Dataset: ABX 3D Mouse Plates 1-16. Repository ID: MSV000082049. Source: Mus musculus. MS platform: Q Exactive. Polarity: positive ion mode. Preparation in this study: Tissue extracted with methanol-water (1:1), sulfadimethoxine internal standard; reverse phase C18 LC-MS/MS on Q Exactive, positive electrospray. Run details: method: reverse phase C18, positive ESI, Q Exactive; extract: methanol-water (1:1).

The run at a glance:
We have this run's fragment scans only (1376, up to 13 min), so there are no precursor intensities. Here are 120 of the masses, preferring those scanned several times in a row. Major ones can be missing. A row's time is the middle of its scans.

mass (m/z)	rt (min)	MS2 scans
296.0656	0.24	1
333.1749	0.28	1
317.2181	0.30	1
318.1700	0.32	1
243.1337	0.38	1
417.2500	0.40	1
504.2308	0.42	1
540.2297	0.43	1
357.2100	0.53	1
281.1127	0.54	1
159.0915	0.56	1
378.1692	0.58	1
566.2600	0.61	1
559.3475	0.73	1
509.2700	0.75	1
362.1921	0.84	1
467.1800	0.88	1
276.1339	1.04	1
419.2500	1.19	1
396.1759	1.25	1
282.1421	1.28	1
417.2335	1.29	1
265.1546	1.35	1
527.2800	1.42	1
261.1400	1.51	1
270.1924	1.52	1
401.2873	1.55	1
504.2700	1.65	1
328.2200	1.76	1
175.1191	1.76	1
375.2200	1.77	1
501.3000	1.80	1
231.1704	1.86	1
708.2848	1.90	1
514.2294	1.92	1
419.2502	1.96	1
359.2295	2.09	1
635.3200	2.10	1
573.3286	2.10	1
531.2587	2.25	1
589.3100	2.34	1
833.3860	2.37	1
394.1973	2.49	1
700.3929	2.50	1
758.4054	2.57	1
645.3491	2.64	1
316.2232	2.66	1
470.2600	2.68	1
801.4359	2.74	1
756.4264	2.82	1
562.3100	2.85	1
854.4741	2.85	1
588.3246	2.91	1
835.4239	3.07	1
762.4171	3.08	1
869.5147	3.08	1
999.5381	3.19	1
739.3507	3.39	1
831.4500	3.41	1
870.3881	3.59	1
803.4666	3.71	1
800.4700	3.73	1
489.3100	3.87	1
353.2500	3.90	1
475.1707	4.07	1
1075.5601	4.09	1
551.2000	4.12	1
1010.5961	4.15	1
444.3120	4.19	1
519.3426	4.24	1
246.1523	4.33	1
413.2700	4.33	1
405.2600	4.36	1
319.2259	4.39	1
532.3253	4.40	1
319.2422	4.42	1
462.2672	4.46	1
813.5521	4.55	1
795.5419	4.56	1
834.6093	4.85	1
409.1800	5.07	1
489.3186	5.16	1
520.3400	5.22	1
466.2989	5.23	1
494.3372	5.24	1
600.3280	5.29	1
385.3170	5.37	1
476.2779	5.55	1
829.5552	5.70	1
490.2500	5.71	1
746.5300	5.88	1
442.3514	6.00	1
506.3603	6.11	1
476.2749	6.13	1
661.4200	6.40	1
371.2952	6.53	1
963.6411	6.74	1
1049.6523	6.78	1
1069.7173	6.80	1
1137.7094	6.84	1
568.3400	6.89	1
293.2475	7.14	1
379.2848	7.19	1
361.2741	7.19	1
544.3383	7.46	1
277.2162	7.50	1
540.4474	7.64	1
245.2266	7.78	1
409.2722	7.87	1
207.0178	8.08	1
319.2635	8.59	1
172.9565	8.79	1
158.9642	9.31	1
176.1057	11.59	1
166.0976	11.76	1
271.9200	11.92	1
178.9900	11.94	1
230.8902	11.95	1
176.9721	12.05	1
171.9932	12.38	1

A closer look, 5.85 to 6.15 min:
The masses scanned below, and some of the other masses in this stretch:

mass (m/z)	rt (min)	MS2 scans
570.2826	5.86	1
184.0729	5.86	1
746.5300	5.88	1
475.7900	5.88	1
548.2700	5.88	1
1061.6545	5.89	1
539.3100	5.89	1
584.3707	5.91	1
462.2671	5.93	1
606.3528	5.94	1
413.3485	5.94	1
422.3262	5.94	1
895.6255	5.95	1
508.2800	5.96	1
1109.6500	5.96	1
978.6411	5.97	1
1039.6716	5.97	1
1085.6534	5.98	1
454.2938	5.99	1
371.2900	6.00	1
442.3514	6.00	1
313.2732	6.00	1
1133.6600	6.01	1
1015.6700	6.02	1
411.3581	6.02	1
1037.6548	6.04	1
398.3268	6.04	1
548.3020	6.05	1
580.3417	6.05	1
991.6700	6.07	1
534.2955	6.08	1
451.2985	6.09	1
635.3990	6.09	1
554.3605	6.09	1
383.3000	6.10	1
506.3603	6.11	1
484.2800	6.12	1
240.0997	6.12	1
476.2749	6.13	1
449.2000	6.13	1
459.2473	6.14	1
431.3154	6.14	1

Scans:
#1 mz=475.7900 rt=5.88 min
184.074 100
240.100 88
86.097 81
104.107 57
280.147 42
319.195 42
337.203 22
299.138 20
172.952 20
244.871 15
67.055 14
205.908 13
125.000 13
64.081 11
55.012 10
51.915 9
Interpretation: By mass alone: 104.107 C5H14NO+, 86.097 C5H12N+, 67.055 C5H7+. Possible markers: 104.107 (choline). Formula: undetermined. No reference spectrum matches.

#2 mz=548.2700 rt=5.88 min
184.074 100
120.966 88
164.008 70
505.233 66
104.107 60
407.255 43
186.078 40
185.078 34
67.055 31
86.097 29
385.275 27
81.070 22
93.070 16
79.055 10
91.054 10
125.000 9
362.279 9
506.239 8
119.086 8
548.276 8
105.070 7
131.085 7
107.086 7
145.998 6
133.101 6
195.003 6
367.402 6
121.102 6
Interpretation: By mass alone: 133.101 C10H13+, 131.085 C10H11+, 121.102 C9H13+, 119.086 C9H11+, 107.086 C8H11+, 105.070 C8H9+, 104.107 C5H14NO+, 93.070 C7H9+, 91.054 C7H7+, 86.097 C5H12N+, 81.070 C6H9+, 79.055 C6H7+, 67.055 C5H7+. Possible markers: 104.107 (choline). Formula: undetermined. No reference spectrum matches.

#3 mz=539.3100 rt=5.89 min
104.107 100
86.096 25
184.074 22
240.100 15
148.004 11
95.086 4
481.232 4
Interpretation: Ion formula probably C24H48N2O9P+. Another ion of the same compound would help confirm this. (p = 0.62).
Annotated peaks:
  86.096 C5H12N+
  95.086 C7H11+
  104.107 C5H14NO+
  184.074 C5H15NO4P+
  240.100 C8H19NO5P+
  481.232 C20H38N2O9P+ (C4H10 lost)

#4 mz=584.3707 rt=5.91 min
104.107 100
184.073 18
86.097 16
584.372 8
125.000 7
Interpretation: Ion formula probably C31H55NO7P+. (p = 0.78). Class: Glycerophospholipids.
Annotated peaks:
  86.097 C5H12N+
  104.107 C5H14NO+
  125.000 C2H6O4P+
  184.073 C5H15NO4P+
  584.372 C31H55NO7P+ (precursor)

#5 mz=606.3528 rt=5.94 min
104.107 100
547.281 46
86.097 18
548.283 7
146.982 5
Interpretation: A weak lead: LPC 23:5, C31H54NO7P, [M+Na]+. (p = 0.53).
Annotated peaks:
  86.097 C5H12N+
  104.107 C5H14NO+
  146.982 C2H5NaO4P+
  547.281 C28H45NaO7P+ (C3H9N lost)

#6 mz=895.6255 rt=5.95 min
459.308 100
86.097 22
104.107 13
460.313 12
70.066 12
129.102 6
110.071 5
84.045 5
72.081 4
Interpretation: By mass alone: 110.071 C5H8N3+, 104.107 C5H14NO+, 86.097 C5H12N+, 84.045 C4H6NO+, 70.066 C4H8N+. Formula: undetermined. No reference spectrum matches.

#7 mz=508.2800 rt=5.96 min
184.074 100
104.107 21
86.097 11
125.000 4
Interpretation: By mass alone: 104.107 C5H14NO+, 86.097 C5H12N+. Possible markers: 104.107 (choline). Formula candidates: C25H44NNaO6P+, score 0.19. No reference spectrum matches.

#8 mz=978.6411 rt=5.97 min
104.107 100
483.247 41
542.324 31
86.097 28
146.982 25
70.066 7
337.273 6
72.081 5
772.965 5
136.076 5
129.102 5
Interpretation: By mass alone: 104.107 C5H14NO+, 86.097 C5H12N+, 72.081 C4H10N+, 70.066 C4H8N+. Possible markers: 104.107 (choline), 86.097 (leucine or isoleucine immonium). Formula: undetermined. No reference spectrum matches.

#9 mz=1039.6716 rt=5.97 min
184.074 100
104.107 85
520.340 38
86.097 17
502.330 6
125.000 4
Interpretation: Ion formula probably C52H101N2O14P2+. (p = 0.84). Class: Glycerophospholipids.
Annotated peaks:
  86.097 C5H12N+
  104.107 C5H14NO+
  125.000 C2H6O4P+
  184.074 C5H15NO4P+
  502.330 C26H49NO6P+

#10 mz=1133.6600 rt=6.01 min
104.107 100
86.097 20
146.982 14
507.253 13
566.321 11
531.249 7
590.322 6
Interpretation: By mass alone: 104.107 C5H14NO+, 86.097 C5H12N+. Possible markers: 104.107 (choline), 86.097 (leucine or isoleucine immonium). Formula: undetermined. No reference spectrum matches.

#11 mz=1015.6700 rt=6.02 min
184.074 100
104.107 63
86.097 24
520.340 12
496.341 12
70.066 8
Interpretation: A weak lead: LPC 17:1 or its isomer PC O-17:1, C25H50NO7P, [2M+H]+. Another ion of the same compound would help confirm this. (p = 0.61).
Annotated peaks:
  70.066 C4H8N+
  86.097 C5H12N+
  104.107 C5H14NO+
  184.074 C5H15NO4P+

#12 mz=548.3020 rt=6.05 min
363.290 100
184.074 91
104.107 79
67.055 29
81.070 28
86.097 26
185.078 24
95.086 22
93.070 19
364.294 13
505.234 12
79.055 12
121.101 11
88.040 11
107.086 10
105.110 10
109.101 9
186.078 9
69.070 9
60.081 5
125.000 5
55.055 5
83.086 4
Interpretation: By mass alone: 121.101 C9H13+, 109.101 C8H13+, 107.086 C8H11+, 104.107 C5H14NO+, 95.086 C7H11+, 93.070 C7H9+, 88.040 C3H6NO2+, 86.097 C5H12N+, 81.070 C6H9+, 79.055 C6H7+, 69.070 C5H9+, 67.055 C5H7+, 60.081 C3H10N+. Possible markers: 104.107 (choline). Formula: undetermined. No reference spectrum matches.

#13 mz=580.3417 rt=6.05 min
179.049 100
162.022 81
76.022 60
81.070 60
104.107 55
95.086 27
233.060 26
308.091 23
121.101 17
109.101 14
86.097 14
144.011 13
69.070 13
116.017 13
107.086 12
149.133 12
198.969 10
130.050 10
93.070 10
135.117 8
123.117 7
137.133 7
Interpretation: Tentatively CC(C)=CCCC(C)=CCCC(C)=CCCC(C)=CCSCC(NC(=O)CCC(N)C(=O)O)C(=O)NCC(=O)O or a related isomer (C30H49N3O6S, [M+H]+). (p = 0.53).
Annotated peaks:
  69.070 C5H9+
  76.022 C2H6NS+
  81.070 C6H9+
  86.097 C5H12N+
  93.070 C7H9+
  95.086 C7H11+
  104.107 C5H14NO+
  107.086 C8H11+
  109.101 C8H13+
  116.017 C4H6NOS+
  121.101 C9H13+
  123.117 C9H15+
  130.050 C5H8NO3+
  135.117 C10H15+
  137.133 C10H17+
  144.011 C5H6NO2S+
  149.133 C11H17+
  162.022 C5H8NO3S+
  308.091 C10H18N3O6S+

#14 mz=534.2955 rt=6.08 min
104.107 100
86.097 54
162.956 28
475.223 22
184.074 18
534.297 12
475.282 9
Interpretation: A weak lead: LPC 16:0, C24H50NO7P, [M+K]+. (p = 0.63).
Annotated peaks:
  86.097 C5H12N+
  104.107 C5H14NO+
  162.956 C2H5KO4P+
  475.223 C21H41KO7P+ (C3H9N lost)
  534.297 C24H50KNO7P+ (precursor)

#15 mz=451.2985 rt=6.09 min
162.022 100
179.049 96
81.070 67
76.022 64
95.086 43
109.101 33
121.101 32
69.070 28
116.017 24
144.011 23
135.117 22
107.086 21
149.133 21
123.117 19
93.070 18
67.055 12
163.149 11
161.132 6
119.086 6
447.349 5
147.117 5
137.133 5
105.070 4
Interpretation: C25H43N2O3S+; most likely C25H42N2O3S as [M+H]+. No structure assigned. (p = 0.78). Class: Carboxylic acids and derivatives.
Structure candidates for C25H42N2O3S [M+H]+, most likely first:
  S-[(2E,6E,10E)-geranylgeranyl]-cysteinylglycine, CC(C)=CCCC(C)=CCCC(C)=CCCC(C)=CCSCC(N)C(=O)NCC(=O)O: 0.47
  other: 0.53
Annotated peaks:
  67.055 C5H7+
  69.070 C5H9+
  76.022 C2H6NS+
  81.070 C6H9+
  93.070 C7H9+
  95.086 C7H11+
  105.070 C8H9+
  107.086 C8H11+
  109.101 C8H13+
  116.017 C4H6NOS+
  119.086 C9H11+
  121.101 C9H13+
  123.117 C9H15+
  135.117 C10H15+
  137.133 C10H17+
  144.011 C5H6NO2S+
  147.117 C11H15+
  149.133 C11H17+
  161.132 C12H17+
  162.022 C5H8NO3S+
  163.149 C12H19+

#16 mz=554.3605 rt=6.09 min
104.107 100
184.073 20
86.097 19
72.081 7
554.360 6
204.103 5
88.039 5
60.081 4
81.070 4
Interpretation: Ion formula probably C30H53NO6P+. (p = 0.79). Class: Glycerophospholipids.
Annotated peaks:
  60.081 C3H10N+
  72.081 C4H10N+
  81.070 C6H9+
  86.097 C5H12N+
  88.039 C3H6NO2+
  104.107 C5H14NO+
  184.073 C5H15NO4P+
  204.103 C12H14NO2+
  554.360 C30H53NO6P+ (precursor)

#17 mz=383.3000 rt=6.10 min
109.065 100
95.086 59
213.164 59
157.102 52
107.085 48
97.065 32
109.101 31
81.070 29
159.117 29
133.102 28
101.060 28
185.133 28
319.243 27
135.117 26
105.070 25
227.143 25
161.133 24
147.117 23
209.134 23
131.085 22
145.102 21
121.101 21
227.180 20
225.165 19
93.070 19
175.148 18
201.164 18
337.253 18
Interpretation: By mass alone: 161.133 C12H17+, 159.117 C12H15+, 147.117 C11H15+, 145.102 C11H13+, 135.117 C10H15+, 133.102 C10H13+, 131.085 C10H11+, 121.101 C9H13+, 109.101 C8H13+, 109.065 C7H9O+, 107.085 C8H11+, 105.070 C8H9+, 101.060 C5H9O2+, 97.065 C6H9O+, 95.086 C7H11+, 93.070 C7H9+, 81.070 C6H9+. Formula: undetermined. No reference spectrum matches.

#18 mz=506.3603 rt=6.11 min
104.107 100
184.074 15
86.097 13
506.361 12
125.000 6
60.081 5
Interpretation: Likely the lipid LPC O-18:2 (C26H52NO6P, [M+H]+). (p = 0.78).
Annotated peaks:
  60.081 C3H10N+
  86.097 C5H12N+
  104.107 C5H14NO+
  125.000 C2H6O4P+
  184.074 C5H15NO4P+
  506.361 C26H53NO6P+ (precursor)

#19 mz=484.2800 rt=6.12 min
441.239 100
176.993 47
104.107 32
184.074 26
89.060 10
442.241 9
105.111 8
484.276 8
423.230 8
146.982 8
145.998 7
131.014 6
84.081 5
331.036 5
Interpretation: A weak lead: LPE O-18:3, C23H44NO6P, [M+Na]+. (p = 0.63).
Annotated peaks:
  84.081 C5H10N+
  104.107 C5H14NO+
  145.998 C2H6NNaO3P+
  146.982 C2H5NaO4P+
  176.993 C3H7NaO5P+
  441.239 C21H39NaO6P+ (C2H5N lost)
  484.276 C23H44NNaO6P+ (precursor)

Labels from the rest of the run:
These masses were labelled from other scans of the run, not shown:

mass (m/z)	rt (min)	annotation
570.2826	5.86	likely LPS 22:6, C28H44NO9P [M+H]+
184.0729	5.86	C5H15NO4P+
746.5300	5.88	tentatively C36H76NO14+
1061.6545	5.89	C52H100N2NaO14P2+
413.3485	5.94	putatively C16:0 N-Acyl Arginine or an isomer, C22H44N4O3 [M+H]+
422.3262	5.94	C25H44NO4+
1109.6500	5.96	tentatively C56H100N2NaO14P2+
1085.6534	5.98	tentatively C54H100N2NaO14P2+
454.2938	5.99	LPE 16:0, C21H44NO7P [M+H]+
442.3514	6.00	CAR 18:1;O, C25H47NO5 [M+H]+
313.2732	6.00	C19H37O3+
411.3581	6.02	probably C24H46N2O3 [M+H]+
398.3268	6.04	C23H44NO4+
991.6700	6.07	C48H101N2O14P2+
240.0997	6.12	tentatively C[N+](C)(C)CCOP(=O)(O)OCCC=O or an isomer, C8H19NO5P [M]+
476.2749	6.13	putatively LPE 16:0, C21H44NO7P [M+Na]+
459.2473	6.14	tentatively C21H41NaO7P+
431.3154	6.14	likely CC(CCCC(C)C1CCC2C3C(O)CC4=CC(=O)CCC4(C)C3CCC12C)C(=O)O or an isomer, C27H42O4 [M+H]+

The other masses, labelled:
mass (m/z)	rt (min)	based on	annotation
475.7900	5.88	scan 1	unknown
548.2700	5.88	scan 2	unknown
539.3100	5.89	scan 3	tentatively C24H48N2O9P+
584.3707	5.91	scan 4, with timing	probably [M+H]+ of the molecule that gives 606.3528 (tentatively LPC 23:5)
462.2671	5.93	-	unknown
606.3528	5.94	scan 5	tentatively LPC 23:5, C31H54NO7P [M+Na]+
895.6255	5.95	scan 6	unknown
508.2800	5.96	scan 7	unknown
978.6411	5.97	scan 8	unknown
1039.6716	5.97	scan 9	tentatively C52H101N2O14P2+
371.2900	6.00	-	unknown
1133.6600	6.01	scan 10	unknown
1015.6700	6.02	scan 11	tentatively LPC 17:1 or its isomer PC O-17:1, C25H50NO7P [2M+H]+
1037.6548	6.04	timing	probably [2M+Na]+ of the molecule that gives 1015.6700 (tentatively LPC 17:1 or its isomer PC O-17:1)
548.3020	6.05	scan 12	unknown
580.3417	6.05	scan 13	tentatively CC(C)=CCCC(C)=CCCC(C)=CCCC(C)=CCSCC(NC(=O)CCC(N)C(=O)O)C(=O)NCC(=O)O or an isomer, C30H49N3O6S [M+H]+
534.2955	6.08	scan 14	tentatively LPC 16:0, C24H50NO7P [M+K]+
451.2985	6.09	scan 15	probably C25H42N2O3S [M+H]+
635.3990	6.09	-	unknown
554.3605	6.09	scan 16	tentatively C30H53NO6P+
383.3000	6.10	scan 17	unknown
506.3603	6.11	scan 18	likely LPC O-18:2, C26H52NO6P [M+H]+
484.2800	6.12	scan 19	tentatively LPE O-18:3, C23H44NO6P [M+Na]+
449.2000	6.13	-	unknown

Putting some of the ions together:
- At 5.94 min, 2 masses probably come from one molecule, tentatively LPC 23:5 (C31H54NO7P): 606.3528 [M+Na]+ and 584.3707 [M+H]+.
- At 6.02 min, 2 masses probably come from one molecule, tentatively LPC 17:1 or its isomer PC O-17:1 (C25H50NO7P): 1015.6700 [2M+H]+ and 1037.6548 [2M+Na]+.